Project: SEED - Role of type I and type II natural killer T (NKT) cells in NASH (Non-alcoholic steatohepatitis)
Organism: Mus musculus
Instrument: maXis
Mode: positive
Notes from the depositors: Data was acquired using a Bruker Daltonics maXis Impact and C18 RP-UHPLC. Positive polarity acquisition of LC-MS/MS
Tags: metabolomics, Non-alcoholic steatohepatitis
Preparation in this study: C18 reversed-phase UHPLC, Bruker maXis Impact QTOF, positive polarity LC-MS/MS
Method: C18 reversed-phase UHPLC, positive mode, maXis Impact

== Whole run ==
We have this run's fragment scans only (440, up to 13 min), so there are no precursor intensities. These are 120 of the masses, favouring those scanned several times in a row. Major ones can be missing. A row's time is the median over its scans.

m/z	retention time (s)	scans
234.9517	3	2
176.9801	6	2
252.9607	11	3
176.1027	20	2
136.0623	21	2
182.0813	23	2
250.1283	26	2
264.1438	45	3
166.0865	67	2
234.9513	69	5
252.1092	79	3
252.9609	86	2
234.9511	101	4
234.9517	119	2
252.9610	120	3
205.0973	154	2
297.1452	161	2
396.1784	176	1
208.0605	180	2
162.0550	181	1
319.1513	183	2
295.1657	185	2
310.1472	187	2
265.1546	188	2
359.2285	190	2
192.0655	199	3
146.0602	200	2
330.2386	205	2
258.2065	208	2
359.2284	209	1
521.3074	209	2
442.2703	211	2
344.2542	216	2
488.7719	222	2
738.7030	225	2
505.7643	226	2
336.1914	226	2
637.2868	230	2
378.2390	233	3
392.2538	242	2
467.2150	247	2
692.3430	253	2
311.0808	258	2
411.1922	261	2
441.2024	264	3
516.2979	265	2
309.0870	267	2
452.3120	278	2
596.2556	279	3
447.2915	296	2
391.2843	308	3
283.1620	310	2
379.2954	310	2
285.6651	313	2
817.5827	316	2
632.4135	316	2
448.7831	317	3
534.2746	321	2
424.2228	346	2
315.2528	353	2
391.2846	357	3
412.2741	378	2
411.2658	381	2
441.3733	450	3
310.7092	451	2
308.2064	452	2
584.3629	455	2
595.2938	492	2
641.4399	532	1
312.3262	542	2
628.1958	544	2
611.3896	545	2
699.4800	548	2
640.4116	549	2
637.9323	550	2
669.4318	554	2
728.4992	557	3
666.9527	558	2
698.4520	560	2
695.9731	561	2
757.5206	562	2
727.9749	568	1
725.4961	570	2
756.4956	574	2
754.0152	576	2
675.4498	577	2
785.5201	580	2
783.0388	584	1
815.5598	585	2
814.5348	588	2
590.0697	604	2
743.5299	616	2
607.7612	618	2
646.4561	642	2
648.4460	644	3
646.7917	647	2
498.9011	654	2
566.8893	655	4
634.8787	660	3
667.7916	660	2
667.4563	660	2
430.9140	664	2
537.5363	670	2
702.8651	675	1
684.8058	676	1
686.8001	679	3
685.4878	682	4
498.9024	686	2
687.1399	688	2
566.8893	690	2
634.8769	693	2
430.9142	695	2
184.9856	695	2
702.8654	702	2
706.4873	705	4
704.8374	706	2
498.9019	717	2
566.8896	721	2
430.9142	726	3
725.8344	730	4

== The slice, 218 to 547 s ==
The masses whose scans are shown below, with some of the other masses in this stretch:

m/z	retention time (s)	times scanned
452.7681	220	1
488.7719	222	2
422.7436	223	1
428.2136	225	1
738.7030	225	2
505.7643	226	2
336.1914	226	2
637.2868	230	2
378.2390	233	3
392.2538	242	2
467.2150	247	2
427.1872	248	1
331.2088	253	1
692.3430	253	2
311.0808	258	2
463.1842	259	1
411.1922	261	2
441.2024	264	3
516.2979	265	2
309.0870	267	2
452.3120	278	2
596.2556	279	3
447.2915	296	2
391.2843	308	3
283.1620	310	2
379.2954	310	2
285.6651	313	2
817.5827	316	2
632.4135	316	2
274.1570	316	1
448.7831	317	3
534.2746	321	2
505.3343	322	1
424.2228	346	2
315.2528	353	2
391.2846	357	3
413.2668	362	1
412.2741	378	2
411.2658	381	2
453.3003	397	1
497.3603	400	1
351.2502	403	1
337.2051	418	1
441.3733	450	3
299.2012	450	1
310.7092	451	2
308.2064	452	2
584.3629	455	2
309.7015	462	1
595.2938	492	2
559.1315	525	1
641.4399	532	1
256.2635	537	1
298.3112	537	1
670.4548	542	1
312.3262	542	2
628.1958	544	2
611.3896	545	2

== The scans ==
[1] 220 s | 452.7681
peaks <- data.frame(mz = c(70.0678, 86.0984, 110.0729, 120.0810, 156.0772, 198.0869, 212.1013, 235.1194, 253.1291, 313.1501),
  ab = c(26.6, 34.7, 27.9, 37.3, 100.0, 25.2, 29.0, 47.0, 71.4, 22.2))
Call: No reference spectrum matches. Formula: undetermined. By mass alone: 120.0810 C8H10N+.

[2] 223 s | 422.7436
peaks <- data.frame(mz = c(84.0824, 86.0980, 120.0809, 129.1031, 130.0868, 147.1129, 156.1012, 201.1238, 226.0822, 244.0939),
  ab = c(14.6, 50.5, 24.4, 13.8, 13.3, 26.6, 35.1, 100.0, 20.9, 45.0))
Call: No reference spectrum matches. Formula: undetermined. By mass alone: 147.1129 C6H15N2O2+, 130.0868 C6H12NO2+, 129.1031 C6H13N2O+, 120.0809 C8H10N+.

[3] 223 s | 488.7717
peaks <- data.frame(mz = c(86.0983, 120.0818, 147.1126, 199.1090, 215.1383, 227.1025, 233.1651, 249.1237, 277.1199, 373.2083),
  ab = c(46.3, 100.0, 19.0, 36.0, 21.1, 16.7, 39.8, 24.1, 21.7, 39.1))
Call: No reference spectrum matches. Formula: undetermined. By mass alone: 147.1126 C6H15N2O2+, 120.0818 C8H10N+.

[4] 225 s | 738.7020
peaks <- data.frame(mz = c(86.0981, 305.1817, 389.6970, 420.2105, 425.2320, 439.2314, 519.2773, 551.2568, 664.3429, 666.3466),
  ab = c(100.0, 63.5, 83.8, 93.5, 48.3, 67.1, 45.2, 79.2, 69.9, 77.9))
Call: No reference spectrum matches. Formula: undetermined.

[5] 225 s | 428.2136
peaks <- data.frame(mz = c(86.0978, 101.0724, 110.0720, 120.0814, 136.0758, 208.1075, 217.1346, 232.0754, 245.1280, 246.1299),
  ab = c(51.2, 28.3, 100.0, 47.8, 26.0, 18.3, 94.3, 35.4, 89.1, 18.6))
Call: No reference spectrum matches. Formula: undetermined. By mass alone: 120.0814 C8H10N+.

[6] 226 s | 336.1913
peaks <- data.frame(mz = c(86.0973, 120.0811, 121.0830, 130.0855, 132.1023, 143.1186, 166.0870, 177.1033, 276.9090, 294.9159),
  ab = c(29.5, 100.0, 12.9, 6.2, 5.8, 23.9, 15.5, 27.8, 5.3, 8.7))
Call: [M+H]+ of C17H25N3O4; a weak lead is Gly-Leu-Phe, CC(C)CC(NC(=O)CN)C(=O)NC(Cc1ccccc1)C(=O)O or something close to it. Confidence 0.51.
Ranked candidates for C17H25N3O4 [M+H]+: Gly-Leu-Phe, CC(C)CC(NC(=O)CN)C(=O)NC(Cc1ccccc1)C(=O)O (0.29) | Gly-Phe-Leu, CC(C)CC(NC(=O)C(Cc1ccccc1)NC(=O)CN)C(=O)O (0.05) | Gly-Phe-Ile, CCC(C)C(NC(=O)C(Cc1ccccc1)NC(=O)CN)C(=O)O (0.05) | Gly-Ile-Phe, CCC(C)C(NC(=O)CN)C(=O)NC(Cc1ccccc1)C(=O)O (0.05) | other (0.56)
Peak formulas, by exact mass: m/z 86.0973 C5H12N+ | m/z 120.0811 C8H10N+ | m/z 130.0855 C6H12NO2+ | m/z 132.1023 C6H14NO2+ | m/z 143.1186 C7H15N2O+ (loss of C10H11NO3) | m/z 166.0870 C9H12NO2+ (loss of C8H14N2O2) | m/z 177.1033 C10H13N2O+ (loss of C7H13NO3)

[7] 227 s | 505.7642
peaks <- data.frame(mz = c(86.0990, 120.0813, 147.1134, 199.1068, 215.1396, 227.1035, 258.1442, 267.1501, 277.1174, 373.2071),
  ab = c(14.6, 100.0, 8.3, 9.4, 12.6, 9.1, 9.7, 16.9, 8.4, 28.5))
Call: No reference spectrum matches. Formula: undetermined. By mass alone: 147.1134 C6H15N2O2+, 120.0813 C8H10N+.

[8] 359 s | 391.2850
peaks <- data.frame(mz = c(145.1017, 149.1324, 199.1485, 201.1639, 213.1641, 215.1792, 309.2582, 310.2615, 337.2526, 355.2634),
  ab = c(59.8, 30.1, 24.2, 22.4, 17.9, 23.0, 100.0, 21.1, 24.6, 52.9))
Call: Level 2: 12-Ketolithocholic acid | C24H38O4 | [M+H]+ | CC(CCC(=O)O)C1CCC2C3CCC4CC(O)CCC4(C)C3CC(=O)C12C No standard was run, so an isomer is possible. Belongs to Lipids and lipid-like molecules / Steroids and steroid derivatives.
Peak formulas, by exact mass: m/z 145.1017 C11H13+ | m/z 149.1324 C11H17+ | m/z 199.1485 C15H19+ (loss of C9H20O4) | m/z 201.1639 C15H21+ (loss of C9H18O4) | m/z 213.1641 C16H21+ (loss of C8H18O4) | m/z 215.1792 C16H23+ (loss of C8H16O4) | m/z 309.2582 C23H33+ | m/z 337.2526 C24H33O+ (loss of 3 H2O) | m/z 355.2634 C24H35O2+ (loss of 2 H2O)

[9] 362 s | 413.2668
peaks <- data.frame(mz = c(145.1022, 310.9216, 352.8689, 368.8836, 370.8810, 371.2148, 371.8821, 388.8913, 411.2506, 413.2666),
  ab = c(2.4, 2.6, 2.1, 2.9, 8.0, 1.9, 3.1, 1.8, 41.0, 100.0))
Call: Comes out with scan 8, and the two masses fit one molecule, C24H38O4, as [M+H]+ there and [M+Na]+ here. So this ion is probably C24H38NaO4+.

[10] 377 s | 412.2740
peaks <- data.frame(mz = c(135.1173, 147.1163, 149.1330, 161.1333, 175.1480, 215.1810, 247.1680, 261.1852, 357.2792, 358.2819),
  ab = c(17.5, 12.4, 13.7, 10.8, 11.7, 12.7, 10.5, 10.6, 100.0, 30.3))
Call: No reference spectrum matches. Formula: undetermined. By mass alone: 161.1333 C12H17+, 149.1330 C11H17+, 135.1173 C10H15+.

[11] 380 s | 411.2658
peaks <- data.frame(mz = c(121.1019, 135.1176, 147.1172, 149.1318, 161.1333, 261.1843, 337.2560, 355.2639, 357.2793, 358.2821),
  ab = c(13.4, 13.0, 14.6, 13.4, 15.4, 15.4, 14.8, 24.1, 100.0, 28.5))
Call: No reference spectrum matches. Formula: undetermined. By mass alone: 161.1333 C12H17+, 147.1172 C11H15+, 135.1176 C10H15+, 121.1019 C9H13+.

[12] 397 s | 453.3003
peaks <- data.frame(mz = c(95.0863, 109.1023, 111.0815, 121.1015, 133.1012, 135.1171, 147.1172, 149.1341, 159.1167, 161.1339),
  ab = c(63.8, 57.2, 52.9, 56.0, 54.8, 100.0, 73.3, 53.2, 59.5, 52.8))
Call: Best ion formula, uncertain: C29H41O4+. Confidence 0.69.
Peak formulas, by exact mass: m/z 95.0863 C7H11+ | m/z 109.1023 C8H13+ | m/z 111.0815 C7H11O+ | m/z 121.1015 C9H13+ | m/z 133.1012 C10H13+ | m/z 135.1171 C10H15+ | m/z 147.1172 C11H15+ | m/z 159.1167 C12H15+

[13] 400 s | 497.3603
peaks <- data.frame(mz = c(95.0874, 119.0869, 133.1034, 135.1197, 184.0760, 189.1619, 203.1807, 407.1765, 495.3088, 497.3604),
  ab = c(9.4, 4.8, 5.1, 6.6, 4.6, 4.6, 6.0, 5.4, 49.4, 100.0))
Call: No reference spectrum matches. Formula: undetermined.

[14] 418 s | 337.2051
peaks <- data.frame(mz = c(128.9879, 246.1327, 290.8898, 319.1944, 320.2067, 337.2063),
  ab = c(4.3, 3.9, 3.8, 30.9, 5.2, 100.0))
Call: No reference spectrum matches. Candidate ion formulas, none certain: C17H29N4OS+ 0.48. Precursor loses H2O to 319.1944.

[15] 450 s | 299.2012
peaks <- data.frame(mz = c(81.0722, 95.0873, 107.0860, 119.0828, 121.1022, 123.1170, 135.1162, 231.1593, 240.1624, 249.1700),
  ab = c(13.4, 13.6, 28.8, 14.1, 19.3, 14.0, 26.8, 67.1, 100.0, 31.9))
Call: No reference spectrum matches. Formula: undetermined. By mass alone: 123.1170 C9H15+, 121.1022 C9H13+, 107.0860 C8H11+.

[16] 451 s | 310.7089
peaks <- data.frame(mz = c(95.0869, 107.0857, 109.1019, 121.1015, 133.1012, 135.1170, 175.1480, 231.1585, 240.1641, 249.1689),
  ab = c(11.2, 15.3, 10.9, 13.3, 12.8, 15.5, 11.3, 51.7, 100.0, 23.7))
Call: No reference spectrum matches. Formula: undetermined. By mass alone: 109.1019 C8H13+, 107.0857 C8H11+.

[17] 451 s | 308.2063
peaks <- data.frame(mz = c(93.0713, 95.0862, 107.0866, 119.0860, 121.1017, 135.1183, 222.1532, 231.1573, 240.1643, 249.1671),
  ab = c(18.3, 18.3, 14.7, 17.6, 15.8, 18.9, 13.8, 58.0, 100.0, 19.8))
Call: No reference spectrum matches. Formula: undetermined. By mass alone: 121.1017 C9H13+, 119.0860 C9H11+, 95.0862 C7H11+.

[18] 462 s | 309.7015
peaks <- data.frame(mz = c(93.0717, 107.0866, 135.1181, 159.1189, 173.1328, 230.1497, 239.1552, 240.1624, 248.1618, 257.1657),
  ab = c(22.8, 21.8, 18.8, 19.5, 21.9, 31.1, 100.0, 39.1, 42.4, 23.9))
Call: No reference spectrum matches. Formula: undetermined.

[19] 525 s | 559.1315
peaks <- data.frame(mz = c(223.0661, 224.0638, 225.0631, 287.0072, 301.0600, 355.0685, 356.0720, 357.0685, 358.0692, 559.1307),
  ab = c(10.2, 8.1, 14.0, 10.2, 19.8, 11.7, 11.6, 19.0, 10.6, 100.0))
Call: Reads as siloxane background ion. A better scan would help confirm this. Confidence 0.93.

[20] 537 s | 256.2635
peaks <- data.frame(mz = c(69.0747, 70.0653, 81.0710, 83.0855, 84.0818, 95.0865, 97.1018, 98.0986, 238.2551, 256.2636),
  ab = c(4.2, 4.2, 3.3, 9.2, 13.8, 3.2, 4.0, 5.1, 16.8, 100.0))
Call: C16H34NO+; most likely C16H33NO as [M+H]+. No structure assigned. A better scan would help confirm this. Confidence 0.90.
Ranked candidates for C16H33NO [M+H]+: 1-aminohexadec-3-en-2-ol, CCCCCCCCCCCCC=CC(O)CN (0.08) | 2-(tetradec-1-enylamino)ethanol, CCCCCCCCCCCCC=CNCCO (0.03) | other (0.89)
Peak formulas, by exact mass: m/z 70.0653 C4H8N+ (loss of C12H26O) | m/z 81.0710 C6H9+ | m/z 83.0855 C6H11+ (loss of C10H23NO) | m/z 84.0818 C5H10N+ (loss of C11H24O) | m/z 95.0865 C7H11+ | m/z 97.1018 C7H13+ (loss of C9H21NO) | m/z 256.2636 C16H34NO+ (precursor)

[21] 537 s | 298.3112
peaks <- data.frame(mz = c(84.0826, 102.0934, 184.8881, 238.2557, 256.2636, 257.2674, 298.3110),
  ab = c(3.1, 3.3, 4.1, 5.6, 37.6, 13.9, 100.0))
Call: Best ion formula, uncertain: C19H40NO+. A better scan would help confirm this. Confidence 0.74.
Ranked candidates for C19H39NO [M+H]+: Hexadecanoic acid propylamide, CCCCCCCCCCCCCCCC(=O)NCCC (0.10) | Palmitoylisopropylamide, CCCCCCCCCCCCCCCC(=O)NC(C)C (0.05) | other (0.85)
Peak formulas, by exact mass: m/z 256.2636 C16H34NO+ (loss of C3H6) | m/z 298.3110 C19H40NO+ (precursor)

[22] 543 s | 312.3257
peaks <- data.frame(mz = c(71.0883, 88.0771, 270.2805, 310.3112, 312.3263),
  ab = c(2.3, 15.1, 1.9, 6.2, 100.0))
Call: Ion formula C20H42NO+; adduct and structure open. A better scan would help confirm this.

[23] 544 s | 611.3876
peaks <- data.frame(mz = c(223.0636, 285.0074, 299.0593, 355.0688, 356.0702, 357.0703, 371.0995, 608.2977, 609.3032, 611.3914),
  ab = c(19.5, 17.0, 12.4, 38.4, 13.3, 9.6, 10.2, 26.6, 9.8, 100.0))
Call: Reads as siloxane background ion. A better scan would help confirm this. Confidence 0.93.

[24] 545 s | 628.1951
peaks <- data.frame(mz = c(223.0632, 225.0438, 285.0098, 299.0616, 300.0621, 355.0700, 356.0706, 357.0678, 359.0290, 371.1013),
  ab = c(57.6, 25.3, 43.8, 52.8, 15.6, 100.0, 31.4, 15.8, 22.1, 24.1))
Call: Reads as siloxane background ion. Confidence 0.95.

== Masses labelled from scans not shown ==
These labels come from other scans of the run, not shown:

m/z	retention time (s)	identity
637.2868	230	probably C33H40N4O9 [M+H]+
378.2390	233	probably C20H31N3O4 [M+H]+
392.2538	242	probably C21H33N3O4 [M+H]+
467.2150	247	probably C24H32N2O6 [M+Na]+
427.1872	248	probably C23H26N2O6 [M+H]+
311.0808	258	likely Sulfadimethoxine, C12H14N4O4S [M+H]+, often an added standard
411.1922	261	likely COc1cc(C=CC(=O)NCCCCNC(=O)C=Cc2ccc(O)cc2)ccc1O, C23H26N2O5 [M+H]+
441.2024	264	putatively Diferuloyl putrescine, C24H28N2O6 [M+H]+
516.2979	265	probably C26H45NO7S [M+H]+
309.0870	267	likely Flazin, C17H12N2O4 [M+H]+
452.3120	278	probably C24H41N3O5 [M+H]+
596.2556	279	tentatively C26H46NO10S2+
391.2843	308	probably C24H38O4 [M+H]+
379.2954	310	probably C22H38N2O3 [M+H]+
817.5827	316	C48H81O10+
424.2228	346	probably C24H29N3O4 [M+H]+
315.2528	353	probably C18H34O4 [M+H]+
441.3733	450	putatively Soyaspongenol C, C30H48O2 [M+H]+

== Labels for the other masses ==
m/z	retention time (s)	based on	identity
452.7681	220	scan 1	no label
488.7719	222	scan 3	no label
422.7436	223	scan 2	no label
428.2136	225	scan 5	no label
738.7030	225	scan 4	no label
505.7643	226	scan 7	no label
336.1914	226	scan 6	tentatively Gly-Leu-Phe or an isomer, C17H25N3O4 [M+H]+
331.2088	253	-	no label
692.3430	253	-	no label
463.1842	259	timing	probably [M+Na]+ of the molecule that gives 441.2024 (putatively Diferuloyl putrescine)
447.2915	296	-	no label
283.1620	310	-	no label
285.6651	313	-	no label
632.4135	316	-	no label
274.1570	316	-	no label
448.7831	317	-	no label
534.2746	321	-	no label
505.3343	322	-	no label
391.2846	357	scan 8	putatively 12-Ketolithocholic acid, C24H38O4 [M+H]+
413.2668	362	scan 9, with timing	probably [M+Na]+ of the molecule that gives 391.2846 (putatively 12-Ketolithocholic acid)
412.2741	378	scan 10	no label
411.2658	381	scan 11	no label
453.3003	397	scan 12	tentatively C29H41O4+
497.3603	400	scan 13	no label
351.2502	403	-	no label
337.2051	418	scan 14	no label
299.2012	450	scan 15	no label
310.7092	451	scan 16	no label
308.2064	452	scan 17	no label
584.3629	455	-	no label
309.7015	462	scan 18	no label
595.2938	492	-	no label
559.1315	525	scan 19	probably a siloxane background ion
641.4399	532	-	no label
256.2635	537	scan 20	probably C16H33NO [M+H]+
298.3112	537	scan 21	tentatively C19H40NO+
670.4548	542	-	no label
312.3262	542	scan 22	probably C20H42NO+
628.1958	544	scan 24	probably a siloxane background ion
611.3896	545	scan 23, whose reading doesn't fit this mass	no label

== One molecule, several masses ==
- At 264 s, 2 masses probably come from one molecule, putatively Diferuloyl putrescine (C24H28N2O6): 441.2024 [M+H]+ and 463.1842 [M+Na]+.
- At 357 s, 2 masses probably come from one molecule, putatively 12-Ketolithocholic acid (C24H38O4): 391.2846 [M+H]+ and 413.2668 [M+Na]+.